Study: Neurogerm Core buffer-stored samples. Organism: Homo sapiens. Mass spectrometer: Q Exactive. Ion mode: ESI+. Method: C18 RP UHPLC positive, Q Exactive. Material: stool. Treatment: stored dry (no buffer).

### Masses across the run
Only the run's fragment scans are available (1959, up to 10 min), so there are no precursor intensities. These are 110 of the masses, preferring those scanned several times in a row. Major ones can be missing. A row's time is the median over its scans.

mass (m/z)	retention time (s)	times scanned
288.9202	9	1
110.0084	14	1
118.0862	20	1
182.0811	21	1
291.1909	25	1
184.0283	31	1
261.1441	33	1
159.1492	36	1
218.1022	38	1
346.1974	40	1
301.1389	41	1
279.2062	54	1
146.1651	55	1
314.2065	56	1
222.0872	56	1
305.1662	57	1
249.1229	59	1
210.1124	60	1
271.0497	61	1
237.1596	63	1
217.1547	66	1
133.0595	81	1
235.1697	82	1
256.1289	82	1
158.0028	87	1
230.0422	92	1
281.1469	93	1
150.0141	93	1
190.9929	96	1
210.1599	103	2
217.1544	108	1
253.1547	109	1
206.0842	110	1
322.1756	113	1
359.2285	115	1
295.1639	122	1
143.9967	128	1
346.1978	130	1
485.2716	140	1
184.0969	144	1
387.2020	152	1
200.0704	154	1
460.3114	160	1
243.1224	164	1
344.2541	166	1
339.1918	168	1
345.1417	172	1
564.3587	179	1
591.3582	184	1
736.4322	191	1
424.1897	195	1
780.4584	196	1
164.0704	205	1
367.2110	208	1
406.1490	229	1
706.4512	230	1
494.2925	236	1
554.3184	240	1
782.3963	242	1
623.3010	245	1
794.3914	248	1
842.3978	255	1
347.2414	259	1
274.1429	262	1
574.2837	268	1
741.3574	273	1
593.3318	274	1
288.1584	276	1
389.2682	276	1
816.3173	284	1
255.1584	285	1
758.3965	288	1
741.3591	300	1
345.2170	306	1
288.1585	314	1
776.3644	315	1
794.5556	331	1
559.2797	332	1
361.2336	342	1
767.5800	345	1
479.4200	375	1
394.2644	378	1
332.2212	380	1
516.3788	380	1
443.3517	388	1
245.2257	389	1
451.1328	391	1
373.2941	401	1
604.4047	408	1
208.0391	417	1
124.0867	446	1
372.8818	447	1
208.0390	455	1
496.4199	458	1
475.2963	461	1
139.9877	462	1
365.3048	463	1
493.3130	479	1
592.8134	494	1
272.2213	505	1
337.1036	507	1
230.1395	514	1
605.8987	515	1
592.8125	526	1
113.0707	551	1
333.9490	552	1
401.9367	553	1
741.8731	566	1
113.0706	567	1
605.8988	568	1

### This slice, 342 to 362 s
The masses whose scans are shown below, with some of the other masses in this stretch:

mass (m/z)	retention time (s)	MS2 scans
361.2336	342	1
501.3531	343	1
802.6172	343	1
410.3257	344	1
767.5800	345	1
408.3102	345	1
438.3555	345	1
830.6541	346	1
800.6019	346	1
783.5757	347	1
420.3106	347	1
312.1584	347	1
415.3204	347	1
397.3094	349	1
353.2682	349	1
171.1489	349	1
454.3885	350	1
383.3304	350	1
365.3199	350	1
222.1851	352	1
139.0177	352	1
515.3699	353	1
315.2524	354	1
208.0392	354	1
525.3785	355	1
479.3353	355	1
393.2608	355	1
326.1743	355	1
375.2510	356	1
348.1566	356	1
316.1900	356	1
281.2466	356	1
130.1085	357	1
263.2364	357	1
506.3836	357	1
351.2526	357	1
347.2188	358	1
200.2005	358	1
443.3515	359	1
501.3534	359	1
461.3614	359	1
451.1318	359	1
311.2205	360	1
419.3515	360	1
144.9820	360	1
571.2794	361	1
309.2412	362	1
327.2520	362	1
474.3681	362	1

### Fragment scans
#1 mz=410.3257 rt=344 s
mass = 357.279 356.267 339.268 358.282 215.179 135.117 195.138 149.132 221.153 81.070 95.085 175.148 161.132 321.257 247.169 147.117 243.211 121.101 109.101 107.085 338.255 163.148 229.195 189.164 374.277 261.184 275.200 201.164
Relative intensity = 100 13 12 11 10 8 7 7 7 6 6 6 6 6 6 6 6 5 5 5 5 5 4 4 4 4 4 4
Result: [M+NH4]+, C24H40O4, C(=O)(O)CCC(C)C1CCC2C3CCC4CC(O)CCC4(C)C3CC(O)C12C, Deoxycholic acid [level 2] The isomer ChenoDeoxyCholic acid (CC(CCC(=O)O)C1CCC2C3C(O)CC4CC(O)CCC4(C)C3CCC12C) fits about as well. Compound class: Lipids and lipid-like molecules > Steroids and steroid derivatives.
Peak assignments:
m/z 357.279 C24H37O2+ (2 H2O + NH3 lost)
m/z 339.268 C24H35O+
m/z 321.257 C24H33+
m/z 221.153 C14H21O2+ (C10H23NO2 lost)
m/z 215.179 C16H23+
m/z 201.164 C15H21+
m/z 195.138 C12H19O2+
m/z 189.164 C14H21+
m/z 175.148 C13H19+
m/z 163.148 C12H19+
m/z 161.132 C12H17+
m/z 149.132 C11H17+
m/z 147.117 C11H15+
m/z 135.117 C10H15+
m/z 121.101 C9H13+
m/z 109.101 C8H13+
m/z 107.085 C8H11+
m/z 95.085 C7H11+
m/z 81.070 C6H9+

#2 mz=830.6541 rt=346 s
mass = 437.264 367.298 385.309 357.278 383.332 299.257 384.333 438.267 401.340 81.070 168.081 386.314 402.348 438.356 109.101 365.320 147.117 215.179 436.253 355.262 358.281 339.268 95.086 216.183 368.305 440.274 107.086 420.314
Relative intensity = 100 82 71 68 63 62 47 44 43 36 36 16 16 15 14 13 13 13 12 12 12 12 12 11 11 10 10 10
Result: Small ions: 147.117 C11H15+, 109.101 C8H13+, 107.086 C8H11+, 95.086 C7H11+, 81.070 C6H9+.

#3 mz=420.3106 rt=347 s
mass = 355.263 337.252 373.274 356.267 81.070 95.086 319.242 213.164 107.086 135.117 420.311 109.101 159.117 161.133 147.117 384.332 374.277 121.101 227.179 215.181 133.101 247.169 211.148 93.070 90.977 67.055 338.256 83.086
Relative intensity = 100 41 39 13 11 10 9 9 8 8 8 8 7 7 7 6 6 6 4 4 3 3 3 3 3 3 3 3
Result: The ion is C25H42NO4+. Likely class: Steroids and steroid derivatives.
Peak assignments:
m/z 420.311 C25H42NO4+ precursor
m/z 373.274 C24H37O3+ (CH5NO lost)
m/z 355.263 C24H35O2+
m/z 337.252 C24H33O+
m/z 319.242 C24H31+
m/z 213.164 C16H21+
m/z 161.133 C12H17+
m/z 159.117 C12H15+
m/z 147.117 C11H15+
m/z 135.117 C10H15+
m/z 121.101 C9H13+
m/z 109.101 C8H13+
m/z 107.086 C8H11+
m/z 95.086 C7H11+
m/z 81.070 C6H9+

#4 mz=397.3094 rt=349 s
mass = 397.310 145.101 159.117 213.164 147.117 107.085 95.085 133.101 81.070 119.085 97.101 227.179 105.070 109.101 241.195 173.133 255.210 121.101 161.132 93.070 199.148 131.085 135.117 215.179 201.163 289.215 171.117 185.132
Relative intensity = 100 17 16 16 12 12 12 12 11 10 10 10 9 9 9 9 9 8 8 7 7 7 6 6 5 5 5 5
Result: The ion is C27H41O2+. Likely class: Steroids and steroid derivatives.
Peak assignments:
m/z 397.310 C27H41O2+ precursor
m/z 289.215 C19H29O2+ (C8H12 lost)
m/z 255.210 C19H27+ (C8H14O2 lost)
m/z 241.195 C18H25+ (C9H16O2 lost)
m/z 227.179 C17H23+ (C10H18O2 lost)
m/z 215.179 C16H23+ (C11H18O2 lost)
m/z 213.164 C16H21+ (C11H20O2 lost)
m/z 201.163 C15H21+ (C12H20O2 lost)
m/z 199.148 C15H19+ (C12H22O2 lost)
m/z 185.132 C14H17+
m/z 173.133 C13H17+
m/z 171.117 C13H15+
m/z 161.132 C12H17+
m/z 159.117 C12H15+
m/z 147.117 C11H15+
m/z 145.101 C11H13+
m/z 135.117 C10H15+
m/z 133.101 C10H13+
m/z 131.085 C10H11+
m/z 121.101 C9H13+
m/z 119.085 C9H11+
m/z 109.101 C8H13+
m/z 107.085 C8H11+
m/z 105.070 C8H9+
m/z 97.101 C7H13+
m/z 95.085 C7H11+
m/z 93.070 C7H9+
m/z 81.070 C6H9+

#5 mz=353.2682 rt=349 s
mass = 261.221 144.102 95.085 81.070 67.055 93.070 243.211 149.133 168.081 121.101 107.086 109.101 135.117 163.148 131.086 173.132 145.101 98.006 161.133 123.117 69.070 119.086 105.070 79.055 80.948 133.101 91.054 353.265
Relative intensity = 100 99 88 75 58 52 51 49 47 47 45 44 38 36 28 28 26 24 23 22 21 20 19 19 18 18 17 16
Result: [M+H]+ of MG 18:3, C21H36O4.
Peak assignments:
m/z 353.265 C21H37O4+ precursor
m/z 261.221 C18H29O+ (C3H8O3 lost)
m/z 243.211 C18H27+
m/z 173.132 C13H17+
m/z 163.148 C12H19+ (C9H18O4 lost)
m/z 161.133 C12H17+ (C9H20O4 lost)
m/z 149.133 C11H17+
m/z 145.101 C11H13+
m/z 135.117 C10H15+
m/z 133.101 C10H13+
m/z 131.086 C10H11+
m/z 123.117 C9H15+
m/z 121.101 C9H13+
m/z 119.086 C9H11+
m/z 109.101 C8H13+
m/z 107.086 C8H11+
m/z 105.070 C8H9+
m/z 95.085 C7H11+
m/z 93.070 C7H9+
m/z 91.054 C7H7+
m/z 81.070 C6H9+
m/z 79.055 C6H7+
m/z 69.070 C5H9+
m/z 67.055 C5H7+

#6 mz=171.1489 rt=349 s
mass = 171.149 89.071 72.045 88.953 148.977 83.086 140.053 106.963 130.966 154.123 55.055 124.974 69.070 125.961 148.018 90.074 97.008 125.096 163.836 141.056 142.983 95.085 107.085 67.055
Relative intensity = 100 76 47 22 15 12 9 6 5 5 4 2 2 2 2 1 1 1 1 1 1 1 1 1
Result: The ion is C9H19N2O+.
Peak assignments:
m/z 171.149 C9H19N2O+ precursor
m/z 154.123 C9H16NO+ (NH3 lost)
m/z 89.071 C3H9N2O+ (C6H10 lost)
m/z 83.086 C6H11+ (C3H8N2O lost)
m/z 72.045 C3H6NO+ (C6H13N lost)
m/z 55.055 C4H7+ (C5H12N2O lost)
Chance of each structure for C9H18N2O [M+H]+:
3-Cyclohexyl-1,1-dimethylurea, CN(C)C(=O)NC1CCCCC1: 0.37
not listed: 0.63

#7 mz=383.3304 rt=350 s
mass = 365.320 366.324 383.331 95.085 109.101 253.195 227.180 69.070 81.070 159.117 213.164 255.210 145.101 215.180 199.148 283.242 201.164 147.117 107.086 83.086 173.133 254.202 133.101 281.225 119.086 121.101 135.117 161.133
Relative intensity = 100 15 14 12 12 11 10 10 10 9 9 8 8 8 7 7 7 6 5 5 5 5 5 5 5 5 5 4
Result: The ion is C27H43O+. Likely class: Steroids and steroid derivatives.
Peak assignments:
m/z 383.331 C27H43O+ precursor
m/z 365.320 C27H41+ (H2O lost)
m/z 283.242 C21H31+ (C6H12O lost)
m/z 281.225 C21H29+ (C6H14O lost)
m/z 255.210 C19H27+ (C8H16O lost)
m/z 253.195 C19H25+ (C8H18O lost)
m/z 227.180 C17H23+ (C10H20O lost)
m/z 215.180 C16H23+ (C11H20O lost)
m/z 213.164 C16H21+ (C11H22O lost)
m/z 201.164 C15H21+ (C12H22O lost)
m/z 199.148 C15H19+ (C12H24O lost)
m/z 173.133 C13H17+
m/z 161.133 C12H17+
m/z 159.117 C12H15+
m/z 147.117 C11H15+
m/z 145.101 C11H13+
m/z 135.117 C10H15+
m/z 133.101 C10H13+
m/z 121.101 C9H13+
m/z 119.086 C9H11+
m/z 109.101 C8H13+
m/z 107.086 C8H11+
m/z 95.085 C7H11+
m/z 83.086 C6H11+
m/z 81.070 C6H9+
m/z 69.070 C5H9+

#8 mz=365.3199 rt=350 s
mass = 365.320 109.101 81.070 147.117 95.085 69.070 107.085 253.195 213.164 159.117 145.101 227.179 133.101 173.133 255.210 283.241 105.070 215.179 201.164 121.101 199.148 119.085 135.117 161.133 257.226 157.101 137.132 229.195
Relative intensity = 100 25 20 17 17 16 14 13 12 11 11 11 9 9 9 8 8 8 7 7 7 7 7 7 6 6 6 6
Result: The ion is C27H41+. Likely class: Steroids and steroid derivatives.
Peak assignments:
m/z 365.320 C27H41+ precursor
m/z 283.241 C21H31+ (C6H10 lost)
m/z 257.226 C19H29+ (C8H12 lost)
m/z 255.210 C19H27+ (C8H14 lost)
m/z 253.195 C19H25+ (C8H16 lost)
m/z 229.195 C17H25+ (C10H16 lost)
m/z 227.179 C17H23+ (C10H18 lost)
m/z 215.179 C16H23+ (C11H18 lost)
m/z 213.164 C16H21+ (C11H20 lost)
m/z 201.164 C15H21+ (C12H20 lost)
m/z 199.148 C15H19+ (C12H22 lost)
m/z 173.133 C13H17+ (C14H24 lost)
m/z 161.133 C12H17+
m/z 159.117 C12H15+
m/z 157.101 C12H13+
m/z 147.117 C11H15+
m/z 145.101 C11H13+
m/z 137.132 C10H17+
m/z 135.117 C10H15+
m/z 133.101 C10H13+
m/z 121.101 C9H13+
m/z 119.085 C9H11+
m/z 109.101 C8H13+
m/z 107.085 C8H11+
m/z 105.070 C8H9+
m/z 95.085 C7H11+
m/z 81.070 C6H9+
m/z 69.070 C5H9+

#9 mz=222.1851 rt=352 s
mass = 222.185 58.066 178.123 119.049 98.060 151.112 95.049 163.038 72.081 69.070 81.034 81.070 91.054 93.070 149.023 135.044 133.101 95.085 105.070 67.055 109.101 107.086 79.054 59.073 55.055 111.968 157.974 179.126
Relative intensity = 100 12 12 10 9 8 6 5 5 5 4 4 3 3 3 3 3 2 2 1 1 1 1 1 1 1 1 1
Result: Likely the lipid FA 10:2 amide of pyrrolidine (C14H23NO, [M+H]+).
Peak assignments:
m/z 222.185 C14H24NO+ precursor
m/z 178.123 C11H16NO+ (C3H8 lost)
m/z 151.112 C10H15O+ (C4H9N lost)
m/z 133.101 C10H13+ (C4H11NO lost)
m/z 119.049 C8H7O+
m/z 109.101 C8H13+ (C6H11NO lost)
m/z 107.086 C8H11+ (C6H13NO lost)
m/z 105.070 C8H9+ (C6H15NO lost)
m/z 98.060 C5H8NO+ (C9H16 lost)
m/z 95.085 C7H11+ (C7H13NO lost)
m/z 95.049 C6H7O+ (C8H17N lost)
m/z 93.070 C7H9+ (C7H15NO lost)
m/z 91.054 C7H7+ (C7H17NO lost)
m/z 81.070 C6H9+ (C8H15NO lost)
m/z 81.034 C5H5O+ (C9H19N lost)
m/z 79.054 C6H7+ (C8H17NO lost)
m/z 72.081 C4H10N+ (C10H14O lost)
m/z 69.070 C5H9+ (C9H15NO lost)
m/z 67.055 C5H7+ (C9H17NO lost)
m/z 58.066 C3H8N+ (C11H16O lost)
m/z 55.055 C4H7+ (C10H17NO lost)

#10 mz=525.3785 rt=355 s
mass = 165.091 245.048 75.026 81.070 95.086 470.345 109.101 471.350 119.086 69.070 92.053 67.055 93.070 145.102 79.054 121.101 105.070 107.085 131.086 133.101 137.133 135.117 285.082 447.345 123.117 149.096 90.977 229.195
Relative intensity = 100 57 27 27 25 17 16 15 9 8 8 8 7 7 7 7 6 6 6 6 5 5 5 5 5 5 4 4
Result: Best ion formula, uncertain: C30H53O7+. Another ion of the same compound would help confirm this.
Peak assignments:
m/z 447.345 C28H47O4+ (C2H6O3 lost)
m/z 229.195 C17H25+
m/z 165.091 C10H13O2+
m/z 149.096 C10H13O+
m/z 145.102 C11H13+
m/z 137.133 C10H17+
m/z 135.117 C10H15+
m/z 133.101 C10H13+
m/z 131.086 C10H11+
m/z 123.117 C9H15+
m/z 121.101 C9H13+
m/z 119.086 C9H11+
m/z 109.101 C8H13+
m/z 107.085 C8H11+
m/z 105.070 C8H9+
m/z 95.086 C7H11+
m/z 93.070 C7H9+
m/z 81.070 C6H9+
m/z 79.054 C6H7+
m/z 69.070 C5H9+
m/z 67.055 C5H7+

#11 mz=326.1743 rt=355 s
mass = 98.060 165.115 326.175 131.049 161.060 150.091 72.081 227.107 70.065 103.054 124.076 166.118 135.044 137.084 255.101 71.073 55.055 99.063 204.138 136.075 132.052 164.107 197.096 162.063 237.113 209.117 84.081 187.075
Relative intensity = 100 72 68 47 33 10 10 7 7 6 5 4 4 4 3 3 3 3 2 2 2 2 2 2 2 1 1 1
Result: The ion is C20H24NO3+. Likely class: Benzodioxoles.
Peak assignments:
m/z 326.175 C20H24NO3+ precursor
m/z 227.107 C15H15O2+ (C5H9NO lost)
m/z 165.115 C10H15NO+•
m/z 161.060 C10H9O2+ (C10H15NO lost)
m/z 150.091 C9H12NO+ (C11H12O2 lost)
m/z 131.049 C9H7O+ (C11H17NO2 lost)
m/z 124.076 C7H10NO+
m/z 103.054 C8H7+
m/z 98.060 C5H8NO+
m/z 72.081 C4H10N+
m/z 70.065 C4H8N+

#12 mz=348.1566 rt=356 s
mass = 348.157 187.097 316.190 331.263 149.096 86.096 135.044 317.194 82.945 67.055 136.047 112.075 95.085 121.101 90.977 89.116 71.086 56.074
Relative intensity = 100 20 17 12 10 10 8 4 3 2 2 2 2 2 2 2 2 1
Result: [M+Na]+ of C20H23NO3; best candidate, uncertain: O=C(C=CC=CCCC=Cc1ccc2c(c1)OCO2)N1CCCC1. Likely class: Benzodioxoles. Another ion of the same compound would help confirm this.
Peak assignments:
m/z 348.157 C20H23NNaO3+ precursor
m/z 187.097 C10H14NNaO+•
m/z 149.096 C10H13O+ (C10H10NNaO2 lost)
m/z 135.044 C8H7O2+
m/z 121.101 C9H13+
m/z 112.075 C6H10NO+
m/z 95.085 C7H11+
m/z 86.096 C5H12N+
m/z 71.086 C5H11+
m/z 67.055 C5H7+

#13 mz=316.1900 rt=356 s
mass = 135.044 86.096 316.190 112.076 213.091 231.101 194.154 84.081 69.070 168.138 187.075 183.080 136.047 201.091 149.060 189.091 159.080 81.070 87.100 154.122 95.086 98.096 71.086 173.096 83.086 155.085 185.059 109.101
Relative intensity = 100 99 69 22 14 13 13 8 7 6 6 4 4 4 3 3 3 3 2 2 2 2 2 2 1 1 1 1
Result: Formula C19H25NO3, ion [M+H]+. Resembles piperettine (O=C(CCCCC=Cc1ccc2c(c1)OCO2)N1CCCCC1) but not peak for peak; possibly an isomer. Class: Organoheterocyclic compounds > Benzodioxoles.
Peak assignments:
m/z 316.190 C19H26NO3+ precursor
m/z 231.101 C14H15O3+ (C5H11N lost)
m/z 213.091 C14H13O2+ (C5H13NO lost)
m/z 194.154 C12H20NO+ (C7H6O2 lost)
m/z 189.091 C12H13O2+ (C7H13NO lost)
m/z 187.075 C12H11O2+ (C7H15NO lost)
m/z 173.096 C12H13O+ (C7H13NO2 lost)
m/z 135.044 C8H7O2+ (C11H19NO lost)
m/z 112.076 C6H10NO+
m/z 98.096 C6H12N+
m/z 86.096 C5H12N+
m/z 84.081 C5H10N+
m/z 81.070 C6H9+

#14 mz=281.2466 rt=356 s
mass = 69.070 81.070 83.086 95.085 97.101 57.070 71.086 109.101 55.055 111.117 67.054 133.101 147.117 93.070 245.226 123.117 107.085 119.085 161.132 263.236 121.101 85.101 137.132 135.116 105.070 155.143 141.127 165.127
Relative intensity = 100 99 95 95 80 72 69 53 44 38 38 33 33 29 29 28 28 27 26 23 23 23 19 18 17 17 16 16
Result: The ion is C18H33O2+. Likely class: Fatty Acyls.
Peak assignments:
m/z 263.236 C18H31O+ (H2O lost)
m/z 245.226 C18H29+ (2 H2O lost)
m/z 165.127 C11H17O+ (C7H16O lost)
m/z 155.143 C10H19O+ (C8H14O lost)
m/z 147.117 C11H15+
m/z 141.127 C9H17O+ (C9H16O lost)
m/z 137.132 C10H17+ (C8H16O2 lost)
m/z 135.116 C10H15+ (C8H18O2 lost)
m/z 133.101 C10H13+
m/z 123.117 C9H15+ (C9H18O2 lost)
m/z 121.101 C9H13+ (C9H20O2 lost)
m/z 119.085 C9H11+
m/z 111.117 C8H15+ (C10H18O2 lost)
m/z 109.101 C8H13+ (C10H20O2 lost)
m/z 107.085 C8H11+ (C10H22O2 lost)
m/z 105.070 C8H9+
m/z 97.101 C7H13+ (C11H20O2 lost)
m/z 95.085 C7H11+ (C11H22O2 lost)
m/z 93.070 C7H9+ (C11H24O2 lost)
m/z 85.101 C6H13+ (C12H20O2 lost)
m/z 83.086 C6H11+ (C12H22O2 lost)
m/z 81.070 C6H9+
m/z 71.086 C5H11+
m/z 69.070 C5H9+
m/z 67.054 C5H7+
m/z 57.070 C4H9+
m/z 55.055 C4H7+

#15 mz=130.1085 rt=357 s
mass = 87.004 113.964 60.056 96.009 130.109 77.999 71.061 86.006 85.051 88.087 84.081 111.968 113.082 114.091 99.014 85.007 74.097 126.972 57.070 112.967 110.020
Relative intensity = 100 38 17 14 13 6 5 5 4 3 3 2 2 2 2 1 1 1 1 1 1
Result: Likely formula C4H11N5 ([M+H]+, ion C4H12N5+). Much of the strong signal is not assigned to this ion.

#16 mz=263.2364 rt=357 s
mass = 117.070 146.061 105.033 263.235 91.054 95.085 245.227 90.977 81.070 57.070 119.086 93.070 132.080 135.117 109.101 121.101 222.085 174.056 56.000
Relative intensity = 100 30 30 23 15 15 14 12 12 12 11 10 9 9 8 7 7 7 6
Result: The ion is C18H31O+.
Peak assignments:
m/z 263.235 C18H31O+ precursor
m/z 245.227 C18H29+ (H2O lost)
m/z 135.117 C10H15+ (C8H16O lost)
m/z 121.101 C9H13+ (C9H18O lost)
m/z 119.086 C9H11+ (C9H20O lost)
m/z 117.070 C9H9+
m/z 109.101 C8H13+ (C10H18O lost)
m/z 95.085 C7H11+ (C11H20O lost)
m/z 93.070 C7H9+ (C11H22O lost)
m/z 91.054 C7H7+ (C11H24O lost)
m/z 81.070 C6H9+ (C12H22O lost)
m/z 57.070 C4H9+
Chance of each structure for C18H30O [M+H]+:
2,4,6-Tri-tert-butylphenol, CC(C)(C)c1cc(C(C)(C)C)c(O)c(C(C)(C)C)c1: 0.06
1-phenyldodecan-3-ol, CCCCCCCCCC(O)CCc1ccccc1: 0.04
not listed: 0.90

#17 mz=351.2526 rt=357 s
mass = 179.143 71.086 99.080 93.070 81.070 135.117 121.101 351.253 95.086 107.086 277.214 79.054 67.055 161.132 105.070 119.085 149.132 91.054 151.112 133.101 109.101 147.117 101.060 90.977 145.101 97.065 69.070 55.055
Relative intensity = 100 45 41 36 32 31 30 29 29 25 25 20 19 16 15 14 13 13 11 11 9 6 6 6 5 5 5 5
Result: The ion is C21H35O4+.
Peak assignments:
m/z 351.253 C21H35O4+ precursor
m/z 179.143 C12H19O+ (C9H16O3 lost)
m/z 161.132 C12H17+ (C9H18O4 lost)
m/z 151.112 C10H15O+
m/z 149.132 C11H17+
m/z 147.117 C11H15+
m/z 145.101 C11H13+
m/z 135.117 C10H15+
m/z 133.101 C10H13+
m/z 121.101 C9H13+
m/z 119.085 C9H11+
m/z 109.101 C8H13+
m/z 107.086 C8H11+
m/z 105.070 C8H9+
m/z 101.060 C5H9O2+
m/z 99.080 C6H11O+
m/z 97.065 C6H9O+
m/z 95.086 C7H11+
m/z 93.070 C7H9+
m/z 91.054 C7H7+
m/z 81.070 C6H9+
m/z 79.054 C6H7+
m/z 71.086 C5H11+
m/z 69.070 C5H9+
m/z 67.055 C5H7+
m/z 55.055 C4H7+

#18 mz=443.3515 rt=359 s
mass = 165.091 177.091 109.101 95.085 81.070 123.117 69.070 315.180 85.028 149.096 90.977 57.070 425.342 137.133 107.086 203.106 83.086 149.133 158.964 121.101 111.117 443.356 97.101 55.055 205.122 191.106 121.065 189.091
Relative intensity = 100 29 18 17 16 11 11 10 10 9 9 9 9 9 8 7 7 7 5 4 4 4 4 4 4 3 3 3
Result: The ion is C29H47O3+. Likely class: Prenol lipids.
Peak assignments:
m/z 443.356 C29H47O3+ precursor
m/z 425.342 C29H45O2+ (H2O lost)
m/z 203.106 C13H15O2+
m/z 177.091 C11H13O2+
m/z 165.091 C10H13O2+
m/z 149.133 C11H17+
m/z 149.096 C10H13O+
m/z 137.133 C10H17+
m/z 123.117 C9H15+
m/z 121.101 C9H13+
m/z 109.101 C8H13+
m/z 107.086 C8H11+
m/z 95.085 C7H11+
m/z 85.028 C4H5O2+
m/z 83.086 C6H11+
m/z 81.070 C6H9+
m/z 69.070 C5H9+
m/z 57.070 C4H9+

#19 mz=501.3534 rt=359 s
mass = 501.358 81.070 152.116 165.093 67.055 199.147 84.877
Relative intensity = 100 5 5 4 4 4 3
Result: Likely formula C29H50O5 ([M+Na]+, ion C29H50NaO5+). Likely class: Prenol lipids. Another ion of the same compound would help confirm this.
Peak assignments:
m/z 501.358 C29H50NaO5+ precursor
m/z 199.147 C15H19+
m/z 81.070 C6H9+
m/z 67.055 C5H7+

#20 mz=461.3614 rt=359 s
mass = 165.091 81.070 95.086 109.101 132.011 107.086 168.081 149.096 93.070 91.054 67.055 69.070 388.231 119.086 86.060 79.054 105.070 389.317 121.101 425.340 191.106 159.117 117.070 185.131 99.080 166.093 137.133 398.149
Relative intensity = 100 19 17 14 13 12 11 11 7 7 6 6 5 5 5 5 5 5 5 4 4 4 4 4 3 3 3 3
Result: Likely formula C29H48O4 ([M+H]+, ion C29H49O4+). Likely class: Prenol lipids.
Peak assignments:
m/z 425.340 C29H45O2+ (2 H2O lost)
m/z 191.106 C12H15O2+
m/z 165.091 C10H13O2+
m/z 159.117 C12H15+
m/z 149.096 C10H13O+
m/z 121.101 C9H13+
m/z 119.086 C9H11+
m/z 117.070 C9H9+
m/z 109.101 C8H13+
m/z 107.086 C8H11+
m/z 105.070 C8H9+
m/z 95.086 C7H11+
m/z 93.070 C7H9+
m/z 91.054 C7H7+
m/z 81.070 C6H9+
m/z 79.054 C6H7+
m/z 69.070 C5H9+
m/z 67.055 C5H7+
Chance of each structure for C29H48O4 [M+H]+:
13'-carboxy-alpha-tocopherol, Cc1c(C)c2c(c(C)c1O)CCC(C)(CCCC(C)CCCC(C)CCCC(C)C(=O)O)O2: 0.29
not listed: 0.71

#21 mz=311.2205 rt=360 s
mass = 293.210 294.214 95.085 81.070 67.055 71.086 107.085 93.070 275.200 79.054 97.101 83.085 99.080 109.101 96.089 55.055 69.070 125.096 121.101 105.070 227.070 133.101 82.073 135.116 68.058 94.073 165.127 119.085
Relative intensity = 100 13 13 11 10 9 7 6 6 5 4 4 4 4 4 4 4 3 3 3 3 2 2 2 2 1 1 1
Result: The ion is C18H31O4+.
Peak assignments:
m/z 293.210 C18H29O3+ (H2O lost)
m/z 275.200 C18H27O2+ (2 H2O lost)
m/z 107.085 C8H11+
m/z 99.080 C6H11O+
m/z 97.101 C7H13+
m/z 95.085 C7H11+
m/z 93.070 C7H9+
m/z 83.085 C6H11+
m/z 81.070 C6H9+
m/z 79.054 C6H7+
m/z 71.086 C5H11+
m/z 67.055 C5H7+

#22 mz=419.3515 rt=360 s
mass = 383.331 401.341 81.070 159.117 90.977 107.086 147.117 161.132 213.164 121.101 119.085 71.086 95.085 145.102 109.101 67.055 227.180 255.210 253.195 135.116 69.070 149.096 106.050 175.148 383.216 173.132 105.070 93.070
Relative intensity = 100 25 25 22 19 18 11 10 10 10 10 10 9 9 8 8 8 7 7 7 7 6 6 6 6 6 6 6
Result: Likely formula C27H46O3 ([M+H]+, ion C27H47O3+). This scan alone may not settle the call.
Peak assignments:
m/z 401.341 C27H45O2+ (H2O lost)
m/z 383.331 C27H43O+ (2 H2O lost)
m/z 227.180 C17H23+
m/z 213.164 C16H21+
m/z 175.148 C13H19+
m/z 173.132 C13H17+
m/z 161.132 C12H17+
m/z 159.117 C12H15+
m/z 149.096 C10H13O+
m/z 147.117 C11H15+
m/z 145.102 C11H13+
m/z 135.116 C10H15+
m/z 121.101 C9H13+
m/z 119.085 C9H11+
m/z 109.101 C8H13+
m/z 107.086 C8H11+
m/z 105.070 C8H9+
m/z 95.085 C7H11+
m/z 93.070 C7H9+
m/z 81.070 C6H9+
m/z 71.086 C5H11+
m/z 69.070 C5H9+
m/z 67.055 C5H7+
Chance of each structure for C27H46O3 [M+H]+:
cholest-5-ene-3beta,7alpha,26-triol, CC(CO)CCCC(C)C1CCC2C3C(O)C=C4CC(O)CCC4(C)C3CCC12C: 0.07
7alpha,25-dihydroxycholesterol, CC(CCCC(C)(C)O)C1CCC2C3C(O)C=C4CC(O)CCC4(C)C3CCC12C: 0.05
20,22-dihydroxycholesterol, CC(C)CCC(O)C(C)(O)C1CCC2C3CC=C4CC(O)CCC4(C)C3CCC21C: 0.04
24S,25-dihydroxycholesterol, CC(CCC(O)C(C)(C)O)C1CCC2C3CC=C4CC(O)CCC4(C)C3CCC12C: 0.03
not listed: 0.81

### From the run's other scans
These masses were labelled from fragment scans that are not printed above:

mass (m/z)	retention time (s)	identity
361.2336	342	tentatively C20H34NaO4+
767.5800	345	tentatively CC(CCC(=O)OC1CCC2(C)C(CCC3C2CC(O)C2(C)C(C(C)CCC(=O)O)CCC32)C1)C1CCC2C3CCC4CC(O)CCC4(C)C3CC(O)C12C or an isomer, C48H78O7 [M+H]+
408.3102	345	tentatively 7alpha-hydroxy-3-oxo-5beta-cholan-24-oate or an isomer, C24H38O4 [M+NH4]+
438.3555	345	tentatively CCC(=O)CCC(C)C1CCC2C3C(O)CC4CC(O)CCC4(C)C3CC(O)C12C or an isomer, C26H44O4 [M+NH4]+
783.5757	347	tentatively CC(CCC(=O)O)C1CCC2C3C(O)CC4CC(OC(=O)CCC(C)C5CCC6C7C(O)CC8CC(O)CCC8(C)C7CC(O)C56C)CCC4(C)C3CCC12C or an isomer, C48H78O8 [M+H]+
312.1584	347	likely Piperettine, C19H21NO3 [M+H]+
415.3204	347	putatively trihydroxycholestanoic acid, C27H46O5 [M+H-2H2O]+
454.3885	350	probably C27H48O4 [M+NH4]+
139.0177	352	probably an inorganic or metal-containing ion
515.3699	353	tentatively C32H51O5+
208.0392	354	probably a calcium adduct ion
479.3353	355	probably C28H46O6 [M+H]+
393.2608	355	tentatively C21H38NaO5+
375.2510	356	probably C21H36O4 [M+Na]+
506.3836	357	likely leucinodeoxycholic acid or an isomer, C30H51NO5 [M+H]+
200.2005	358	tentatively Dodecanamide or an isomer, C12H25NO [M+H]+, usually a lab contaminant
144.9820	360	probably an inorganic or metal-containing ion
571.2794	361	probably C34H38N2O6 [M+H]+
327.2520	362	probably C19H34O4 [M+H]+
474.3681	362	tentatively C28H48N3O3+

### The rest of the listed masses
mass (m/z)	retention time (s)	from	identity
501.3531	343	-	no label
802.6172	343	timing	probably [2M+NH4]+ of the molecule that gives 410.3257 (putatively Deoxycholic acid or an isomer)
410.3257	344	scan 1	putatively Deoxycholic acid or an isomer, C24H40O4 [M+NH4]+
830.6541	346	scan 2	no label
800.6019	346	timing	probably [M+NH4]+ of the molecule that gives 783.5757 (C48H78O8)
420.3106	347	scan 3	C25H42NO4+
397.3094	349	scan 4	C27H41O2+
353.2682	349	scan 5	MG 18:3, C21H36O4 [M+H]+
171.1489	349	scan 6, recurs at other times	C9H19N2O+ (perhaps background, or a peak's tail)
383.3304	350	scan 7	C27H43O+
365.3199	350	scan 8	C27H41+
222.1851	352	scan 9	likely FA 10:2 amide of pyrrolidine, C14H23NO [M+H]+
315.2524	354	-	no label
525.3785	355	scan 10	tentatively C30H53O7+
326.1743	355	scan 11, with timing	probably [M+H]+ of the molecule that gives 348.1566 (tentatively O=C(C=CC=CCCC=Cc1ccc2c(c1)OCO2)N1CCCC1)
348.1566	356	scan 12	tentatively O=C(C=CC=CCCC=Cc1ccc2c(c1)OCO2)N1CCCC1, C20H23NO3 [M+Na]+
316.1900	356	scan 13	tentatively piperettine or an isomer, C19H25NO3 [M+H]+
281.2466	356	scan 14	C18H33O2+
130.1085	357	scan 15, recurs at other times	probably C4H11N5 [M+H]+ (the spectrum may be mixed) (perhaps background, or a peak's tail)
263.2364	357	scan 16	C18H31O+
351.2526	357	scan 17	C21H35O4+
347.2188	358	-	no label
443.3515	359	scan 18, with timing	probably [M+H-H2O]+ of the molecule that gives 461.3614 (C29H48O4)
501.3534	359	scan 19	probably C29H50O5 [M+Na]+
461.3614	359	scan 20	probably C29H48O4 [M+H]+
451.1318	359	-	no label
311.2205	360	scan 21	C18H31O4+
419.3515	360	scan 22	probably C27H46O3 [M+H]+
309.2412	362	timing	probably [M+H-H2O]+ of the molecule that gives 327.2520 (C19H34O4)

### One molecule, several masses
- At 344 s, 2 masses probably come from one molecule, putatively Deoxycholic acid or an isomer (C24H40O4): 410.3257 [M+NH4]+ and 802.6172 [2M+NH4]+.
- At 347 s, 2 masses probably come from one molecule, tentatively CC(CCC(=O)O)C1CCC2C3C(O)CC4CC(OC(=O)CCC(C)C5CCC6C7C(O)CC8CC(O)CCC8(C)C7CC(O)C56C)CCC4(C)C3CCC12C or an isomer (C48H78O8): 783.5757 [M+H]+ and 800.6019 [M+NH4]+.
- At 356 s, 2 masses probably come from one molecule, tentatively O=C(C=CC=CCCC=Cc1ccc2c(c1)OCO2)N1CCCC1 (C20H23NO3): 348.1566 [M+Na]+ and 326.1743 [M+H]+.
- At 359 s, 2 masses probably come from one molecule, C29H48O4: 461.3614 [M+H]+ and 443.3515 [M+H-H2O]+.
- At 362 s, 2 masses probably come from one molecule, C19H34O4: 327.2520 [M+H]+ and 309.2412 [M+H-H2O]+.